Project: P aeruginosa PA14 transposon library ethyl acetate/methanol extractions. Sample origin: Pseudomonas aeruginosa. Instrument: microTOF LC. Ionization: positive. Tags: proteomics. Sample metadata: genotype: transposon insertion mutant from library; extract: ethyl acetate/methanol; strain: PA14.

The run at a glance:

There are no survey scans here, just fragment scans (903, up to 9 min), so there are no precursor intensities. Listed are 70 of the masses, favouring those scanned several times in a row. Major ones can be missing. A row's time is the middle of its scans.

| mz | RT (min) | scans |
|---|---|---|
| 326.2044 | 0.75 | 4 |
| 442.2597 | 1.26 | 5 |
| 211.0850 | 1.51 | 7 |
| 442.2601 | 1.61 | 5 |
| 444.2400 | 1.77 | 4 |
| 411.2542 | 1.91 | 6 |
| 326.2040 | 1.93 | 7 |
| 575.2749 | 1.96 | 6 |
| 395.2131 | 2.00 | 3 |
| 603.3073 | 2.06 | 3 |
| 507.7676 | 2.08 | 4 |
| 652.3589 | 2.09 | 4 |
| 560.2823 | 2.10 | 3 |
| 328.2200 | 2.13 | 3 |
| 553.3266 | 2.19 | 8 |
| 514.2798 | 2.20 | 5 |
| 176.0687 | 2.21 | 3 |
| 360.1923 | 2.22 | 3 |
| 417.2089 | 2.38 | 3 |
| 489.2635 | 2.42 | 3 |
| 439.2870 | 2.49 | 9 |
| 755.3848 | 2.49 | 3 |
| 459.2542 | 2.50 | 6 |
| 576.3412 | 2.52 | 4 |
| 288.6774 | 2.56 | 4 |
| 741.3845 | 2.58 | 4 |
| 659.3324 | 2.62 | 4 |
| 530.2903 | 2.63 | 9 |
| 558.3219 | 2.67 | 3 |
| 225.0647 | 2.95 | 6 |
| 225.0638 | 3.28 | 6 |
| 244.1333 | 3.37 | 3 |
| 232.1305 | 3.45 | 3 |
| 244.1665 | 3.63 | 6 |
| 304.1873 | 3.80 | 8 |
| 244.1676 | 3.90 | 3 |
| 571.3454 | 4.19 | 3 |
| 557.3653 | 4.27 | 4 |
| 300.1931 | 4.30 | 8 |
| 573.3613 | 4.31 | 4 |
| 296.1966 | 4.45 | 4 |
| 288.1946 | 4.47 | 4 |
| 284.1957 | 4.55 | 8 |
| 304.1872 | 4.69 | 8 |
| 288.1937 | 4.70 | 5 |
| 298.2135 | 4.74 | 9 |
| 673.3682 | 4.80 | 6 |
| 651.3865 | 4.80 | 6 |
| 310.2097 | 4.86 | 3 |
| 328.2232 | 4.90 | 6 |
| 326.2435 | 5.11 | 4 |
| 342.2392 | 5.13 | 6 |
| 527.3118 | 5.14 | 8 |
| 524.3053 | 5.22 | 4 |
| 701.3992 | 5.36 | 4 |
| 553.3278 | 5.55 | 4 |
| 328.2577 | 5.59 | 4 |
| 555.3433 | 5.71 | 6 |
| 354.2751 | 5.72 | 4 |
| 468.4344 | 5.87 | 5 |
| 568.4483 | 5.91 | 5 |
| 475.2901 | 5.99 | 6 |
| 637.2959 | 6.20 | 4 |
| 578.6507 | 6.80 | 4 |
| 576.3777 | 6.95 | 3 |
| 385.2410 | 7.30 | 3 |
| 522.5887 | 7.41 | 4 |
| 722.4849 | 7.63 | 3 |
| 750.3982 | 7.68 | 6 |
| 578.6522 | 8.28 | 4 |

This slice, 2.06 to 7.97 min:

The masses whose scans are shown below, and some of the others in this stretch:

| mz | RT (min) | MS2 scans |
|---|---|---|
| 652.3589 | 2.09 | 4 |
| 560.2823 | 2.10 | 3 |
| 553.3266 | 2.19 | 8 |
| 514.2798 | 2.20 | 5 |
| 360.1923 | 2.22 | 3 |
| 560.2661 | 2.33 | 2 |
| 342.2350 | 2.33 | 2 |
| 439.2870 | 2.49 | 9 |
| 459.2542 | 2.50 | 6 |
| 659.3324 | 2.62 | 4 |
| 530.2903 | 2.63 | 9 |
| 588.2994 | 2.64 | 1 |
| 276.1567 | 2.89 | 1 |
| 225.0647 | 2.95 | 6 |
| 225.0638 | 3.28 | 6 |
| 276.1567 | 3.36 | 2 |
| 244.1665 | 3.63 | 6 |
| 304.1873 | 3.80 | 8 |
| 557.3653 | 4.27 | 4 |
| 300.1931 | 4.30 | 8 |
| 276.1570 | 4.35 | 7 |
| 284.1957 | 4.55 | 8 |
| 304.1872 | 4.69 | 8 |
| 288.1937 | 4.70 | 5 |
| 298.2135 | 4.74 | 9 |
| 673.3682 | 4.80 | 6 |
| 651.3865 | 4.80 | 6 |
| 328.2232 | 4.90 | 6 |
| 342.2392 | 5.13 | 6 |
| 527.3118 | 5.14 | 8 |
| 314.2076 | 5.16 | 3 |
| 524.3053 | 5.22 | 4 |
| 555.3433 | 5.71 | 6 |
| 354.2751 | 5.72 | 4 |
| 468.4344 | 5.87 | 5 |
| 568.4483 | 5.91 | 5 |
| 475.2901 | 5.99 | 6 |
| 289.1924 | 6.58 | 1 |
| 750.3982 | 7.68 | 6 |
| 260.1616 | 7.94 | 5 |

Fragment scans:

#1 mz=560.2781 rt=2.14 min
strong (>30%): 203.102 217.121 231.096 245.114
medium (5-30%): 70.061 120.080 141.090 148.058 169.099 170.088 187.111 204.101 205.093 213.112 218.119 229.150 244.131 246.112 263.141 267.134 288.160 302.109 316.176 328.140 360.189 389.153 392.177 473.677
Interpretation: Ion formula probably C27H38N5O8+. This scan alone may not settle the call. Confidence 0.61.
Structure candidates for C27H37N5O8 [M+H]+, most likely first:
CC(N)C(=O)N1CCCC1C(=O)NC(Cc1ccccc1)C(=O)N1CCCC1C(=O)NC(CCC(=O)O)C(=O)O, p=0.41
none of these, p=0.59
Peaks:
m/z 120.080 C8H10N+
m/z 141.090 C8H13O2+
m/z 169.099 C8H13N2O2+
m/z 187.111 C13H15O+
m/z 203.102 C8H15N2O4+
m/z 204.101 C12H14NO2+
m/z 205.093 C6H13N4O4+
m/z 217.121 C14H17O2+
m/z 218.119 C13H16NO2+
m/z 245.114 C10H17N2O5+
m/z 246.112 C14H16NO3+
m/z 267.134 C13H19N2O4+
m/z 288.160 C17H22NO3+
m/z 302.109 C10H16N5O6+
m/z 392.177 C14H26N5O8+

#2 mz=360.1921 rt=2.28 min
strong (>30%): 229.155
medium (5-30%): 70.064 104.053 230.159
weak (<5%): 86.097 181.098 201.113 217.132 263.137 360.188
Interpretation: C16H30N3O4S+; most likely C16H29N3O4S as [M+H]+. No structure assigned. Confidence 0.91.
Structure candidates for C16H29N3O4S [M+H]+, most likely first:
Met-Pro-Ile, CCC(C)C(NC(=O)C1CCCN1C(=O)C(N)CCSC)C(=O)O, p=0.26
Met-Pro-Leu, CSCCC(N)C(=O)N1CCCC1C(=O)NC(CC(C)C)C(=O)O, p=0.21
none of these, p=0.53
Peaks:
m/z 70.064 C4H8N+
m/z 104.053 C4H10NS+
m/z 229.155 C11H21N2O3+

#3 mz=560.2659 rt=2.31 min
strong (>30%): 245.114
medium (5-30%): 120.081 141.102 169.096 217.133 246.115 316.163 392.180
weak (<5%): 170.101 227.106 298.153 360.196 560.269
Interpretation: Likely CC(N)C(=O)N1CCCC1C(=O)NC(Cc1ccccc1)C(=O)N1CCCC1C(=O)NC(CCC(=O)O)C(=O)O or a close isomer (C27H37N5O8, [M+H]+). Confidence 0.78.
Peaks:
m/z 120.081 C8H10N+
m/z 141.102 C7H13N2O+
m/z 169.096 C8H13N2O2+
m/z 217.133 C13H17N2O+
m/z 245.114 C10H17N2O5+
m/z 560.269 C27H38N5O8+ precursor

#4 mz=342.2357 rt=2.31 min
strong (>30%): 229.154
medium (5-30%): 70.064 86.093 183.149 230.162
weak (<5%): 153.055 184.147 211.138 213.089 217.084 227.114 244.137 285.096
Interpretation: Likely diprotin A, CCC(C)C(N)C(=O)N1CCCC1C(=O)NC(C(=O)O)C(C)CC or a close isomer (C17H31N3O4, [M+H]+). Confidence 0.88.
Structure candidates for C17H31N3O4 [M+H]+, most likely first:
diprotin A, CCC(C)C(N)C(=O)N1CCCC1C(=O)NC(C(=O)O)C(C)CC, p=0.37
Ile-Pro-Leu, CCC(C)C(N)C(=O)N1CCCC1C(=O)NC(CC(C)C)C(=O)O, p=0.06
Leu-Pro-Ile, CCC(C)C(NC(=O)C1CCCN1C(=O)C(N)CC(C)C)C(=O)O, p=0.05
none of these, p=0.52
Peaks:
m/z 70.064 C4H8N+
m/z 183.149 C10H19N2O+
m/z 229.154 C11H21N2O3+

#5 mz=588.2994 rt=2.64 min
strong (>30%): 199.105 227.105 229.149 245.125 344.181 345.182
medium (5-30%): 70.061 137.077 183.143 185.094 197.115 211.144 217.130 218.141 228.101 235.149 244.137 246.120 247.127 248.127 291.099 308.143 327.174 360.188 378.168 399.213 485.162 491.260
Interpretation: C29H42N5O8+; most likely C29H41N5O8 as [M+H]+. No structure assigned. This scan alone may not settle the call. Confidence 0.73.
Peaks:
m/z 197.115 C6H17N2O5+
m/z 199.105 C4H15N4O5+
m/z 211.144 C11H19N2O2+
m/z 217.130 C8H17N4O3+
m/z 228.101 C14H14NO2+
m/z 235.149 C18H19+
m/z 245.125 C9H17N4O4+
m/z 246.120 C8H16N5O4+
m/z 247.127 C10H19N2O5+
m/z 248.127 C14H18NO3+
m/z 327.174 C12H27N2O8+

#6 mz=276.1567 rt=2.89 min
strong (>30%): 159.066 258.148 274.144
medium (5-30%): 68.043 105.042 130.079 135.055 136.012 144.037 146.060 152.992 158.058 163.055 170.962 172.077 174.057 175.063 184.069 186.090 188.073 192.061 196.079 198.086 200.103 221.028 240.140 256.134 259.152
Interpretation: Ion formula probably C16H22NO3+. Confidence 0.59.
Peaks:
m/z 146.060 C9H8NO+
m/z 158.058 C10H8NO+
m/z 163.055 C13H7+
m/z 172.077 C11H10NO+
m/z 174.057 C10H8NO2+
m/z 186.090 C12H12NO+ (loss of C4H10O2)
m/z 240.140 C16H18NO+ (loss of 2 H2O)
m/z 258.148 C16H20NO2+ (loss of H2O)

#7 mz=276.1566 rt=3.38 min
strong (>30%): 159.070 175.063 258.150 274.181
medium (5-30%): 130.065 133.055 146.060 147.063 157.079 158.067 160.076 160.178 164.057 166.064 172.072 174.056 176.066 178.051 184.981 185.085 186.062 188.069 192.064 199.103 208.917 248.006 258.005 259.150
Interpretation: Ion formula probably C16H22NO3+. Confidence 0.79.
Structure candidates for C16H21NO3 [M+H]+, most likely first:
CCCC(O)CCCc1nc2ccccc2c(O)c1O (in silico), p=0.08
3-hydroxy-2-(7-hydroxyheptyl)-1H-quinolin-4-one, OCCCCCCCc1nc2ccccc2c(O)c1O (in silico), p=0.08
none of these, p=0.84
Peaks:
m/z 130.065 C9H8N+
m/z 146.060 C9H8NO+
m/z 160.076 C10H10NO+
m/z 174.056 C10H8NO2+
m/z 178.051 C9H8NO3+ (loss of C7H14)
m/z 188.069 C11H10NO2+ (loss of C5H12O)
m/z 192.064 C10H10NO3+ (loss of C6H12)
m/z 258.150 C16H20NO2+ (loss of H2O)

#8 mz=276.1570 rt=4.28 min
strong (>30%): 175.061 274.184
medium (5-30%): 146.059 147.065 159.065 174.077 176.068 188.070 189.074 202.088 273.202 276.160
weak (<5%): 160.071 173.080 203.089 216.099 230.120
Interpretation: C16H22NO3+; most likely C16H21NO3 as [M+H]+. No structure assigned. Confidence 0.88.
Structure candidates, most likely first:
2-heptyl-1,3-dihydroxyquinolin-4-one, CCCCCCCc1c(O)c(=O)c2ccccc2n1O as [M+H]+, p=0.14
1-hydroxy-2-(7-hydroxyheptyl)quinolin-1-ium-4-ol, OCCCCCCCc1cc(O)c2ccccc2[n+]1O as [M+H]+, p=0.11
3-hydroxy-2-(7-hydroxyheptyl)-1H-quinolin-4-one, OCCCCCCCc1nc2ccccc2c(O)c1O as [M+H]+ (in silico), p=0.11
none of these, p=0.64
Peaks:
m/z 146.059 C9H8NO+
m/z 188.070 C11H10NO2+ (loss of C5H12O)
m/z 202.088 C12H12NO2+ (loss of C4H10O)
m/z 276.160 C16H22NO3+ precursor

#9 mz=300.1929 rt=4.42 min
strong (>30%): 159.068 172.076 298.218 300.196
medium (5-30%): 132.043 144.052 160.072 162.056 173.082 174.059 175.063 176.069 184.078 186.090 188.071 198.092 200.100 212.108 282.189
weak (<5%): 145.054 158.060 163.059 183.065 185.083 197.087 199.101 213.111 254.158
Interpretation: C19H26NO2+; most likely C19H25NO2 as [M+H]+. No structure assigned. Confidence 0.96. Class: Quinolines and derivatives.
Structure candidates for C19H25NO2 [M+H]+, most likely first:
1-hydroxy-3-methyl-2-[(E)-non-2-enyl]quinolin-4-one, CCCCCCC=CCc1c(C)c(=O)c2ccccc2n1O, p=0.13
CCCCCCCCC=Cc1cc(=O)c2ccccc2n1O (in silico), p=0.10
none of these, p=0.77
Peaks:
m/z 132.043 C8H6NO+
m/z 158.060 C10H8NO+
m/z 162.056 C9H8NO2+
m/z 172.076 C11H10NO+
m/z 176.069 C10H10NO2+
m/z 184.078 C12H10NO+
m/z 186.090 C12H12NO+
m/z 188.071 C11H10NO2+
m/z 198.092 C13H12NO+
m/z 212.108 C14H14NO+ (loss of C5H12O)
m/z 300.196 C19H26NO2+ precursor

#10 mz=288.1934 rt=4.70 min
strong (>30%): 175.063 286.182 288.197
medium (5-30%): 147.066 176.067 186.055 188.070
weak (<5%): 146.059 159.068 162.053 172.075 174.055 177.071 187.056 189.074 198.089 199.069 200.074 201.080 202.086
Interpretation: Ion formula probably C18H26NO2+.

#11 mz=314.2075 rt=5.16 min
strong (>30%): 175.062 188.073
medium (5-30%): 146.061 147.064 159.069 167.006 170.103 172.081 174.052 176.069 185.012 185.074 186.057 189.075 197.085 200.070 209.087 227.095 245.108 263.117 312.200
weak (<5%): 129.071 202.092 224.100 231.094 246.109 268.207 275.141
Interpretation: Likely magnesium adduct ion: MgC16H33NOCl+. Confidence 0.64.

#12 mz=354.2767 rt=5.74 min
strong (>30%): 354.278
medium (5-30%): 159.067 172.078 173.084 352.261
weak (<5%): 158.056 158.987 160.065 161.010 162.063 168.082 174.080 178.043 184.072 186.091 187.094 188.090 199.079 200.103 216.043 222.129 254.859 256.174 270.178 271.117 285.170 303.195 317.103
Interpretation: Ion formula probably C24H36NO+. This scan alone may not settle the call.

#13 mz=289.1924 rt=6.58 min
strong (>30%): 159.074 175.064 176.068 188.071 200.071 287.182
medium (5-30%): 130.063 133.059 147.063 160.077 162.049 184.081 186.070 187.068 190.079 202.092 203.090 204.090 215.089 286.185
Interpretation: Ion formula probably C17H25N2O2+.

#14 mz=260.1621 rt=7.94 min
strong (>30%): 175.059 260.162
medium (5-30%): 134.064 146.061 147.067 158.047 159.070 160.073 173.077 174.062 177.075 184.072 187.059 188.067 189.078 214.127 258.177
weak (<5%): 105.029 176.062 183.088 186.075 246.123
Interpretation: Ion formula probably C16H22NO2+.

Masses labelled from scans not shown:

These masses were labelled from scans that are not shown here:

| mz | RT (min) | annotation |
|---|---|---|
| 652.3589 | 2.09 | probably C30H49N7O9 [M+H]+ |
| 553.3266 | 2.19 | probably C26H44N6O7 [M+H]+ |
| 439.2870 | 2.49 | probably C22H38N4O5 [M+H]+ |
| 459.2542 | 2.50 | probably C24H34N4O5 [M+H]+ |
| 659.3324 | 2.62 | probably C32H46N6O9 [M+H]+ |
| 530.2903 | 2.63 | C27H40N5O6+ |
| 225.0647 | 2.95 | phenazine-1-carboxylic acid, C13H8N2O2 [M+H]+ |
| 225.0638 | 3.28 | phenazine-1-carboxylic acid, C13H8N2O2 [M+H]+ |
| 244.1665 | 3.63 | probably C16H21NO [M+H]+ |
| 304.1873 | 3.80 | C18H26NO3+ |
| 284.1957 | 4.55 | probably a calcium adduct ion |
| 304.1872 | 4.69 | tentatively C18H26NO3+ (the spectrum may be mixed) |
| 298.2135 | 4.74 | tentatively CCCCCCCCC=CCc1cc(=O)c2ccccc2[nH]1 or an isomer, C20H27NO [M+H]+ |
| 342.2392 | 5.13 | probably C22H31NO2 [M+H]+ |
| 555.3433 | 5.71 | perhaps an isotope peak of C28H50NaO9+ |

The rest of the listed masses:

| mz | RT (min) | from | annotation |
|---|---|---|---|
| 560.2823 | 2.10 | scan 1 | tentatively C27H38N5O8+ |
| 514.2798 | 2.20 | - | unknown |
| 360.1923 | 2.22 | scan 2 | probably C16H29N3O4S [M+H]+ |
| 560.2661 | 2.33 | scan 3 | likely CC(N)C(=O)N1CCCC1C(=O)NC(Cc1ccccc1)C(=O)N1CCCC1C(=O)NC(CCC(=O)O)C(=O)O or an isomer, C27H37N5O8 [M+H]+ |
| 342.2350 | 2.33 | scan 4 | likely diprotin A or an isomer, C17H31N3O4 [M+H]+ |
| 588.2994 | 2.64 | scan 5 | probably C29H41N5O8 [M+H]+ |
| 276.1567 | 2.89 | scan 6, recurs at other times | tentatively C16H22NO3+ (perhaps background, or a peak's tail) |
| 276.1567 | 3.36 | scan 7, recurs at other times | tentatively C16H22NO3+ (perhaps background, or a peak's tail) |
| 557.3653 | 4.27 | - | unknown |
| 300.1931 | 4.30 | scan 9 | probably C19H25NO2 [M+H]+ |
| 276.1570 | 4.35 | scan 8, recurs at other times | probably C16H21NO3 [M+H]+ (perhaps background, or a peak's tail) |
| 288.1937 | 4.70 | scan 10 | tentatively C18H26NO2+ |
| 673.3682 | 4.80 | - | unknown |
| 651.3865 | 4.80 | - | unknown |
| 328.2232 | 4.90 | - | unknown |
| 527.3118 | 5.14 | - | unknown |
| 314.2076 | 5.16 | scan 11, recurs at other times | probably a magnesium adduct ion (perhaps background, or a peak's tail) |
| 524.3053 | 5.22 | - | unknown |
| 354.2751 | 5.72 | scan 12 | tentatively C24H36NO+ |
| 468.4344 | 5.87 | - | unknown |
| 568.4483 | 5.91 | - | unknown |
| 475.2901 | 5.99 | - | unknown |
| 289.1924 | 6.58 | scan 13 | tentatively C17H25N2O2+ |
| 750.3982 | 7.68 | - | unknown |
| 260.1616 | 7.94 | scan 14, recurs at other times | tentatively C16H22NO2+ (perhaps background, or a peak's tail) |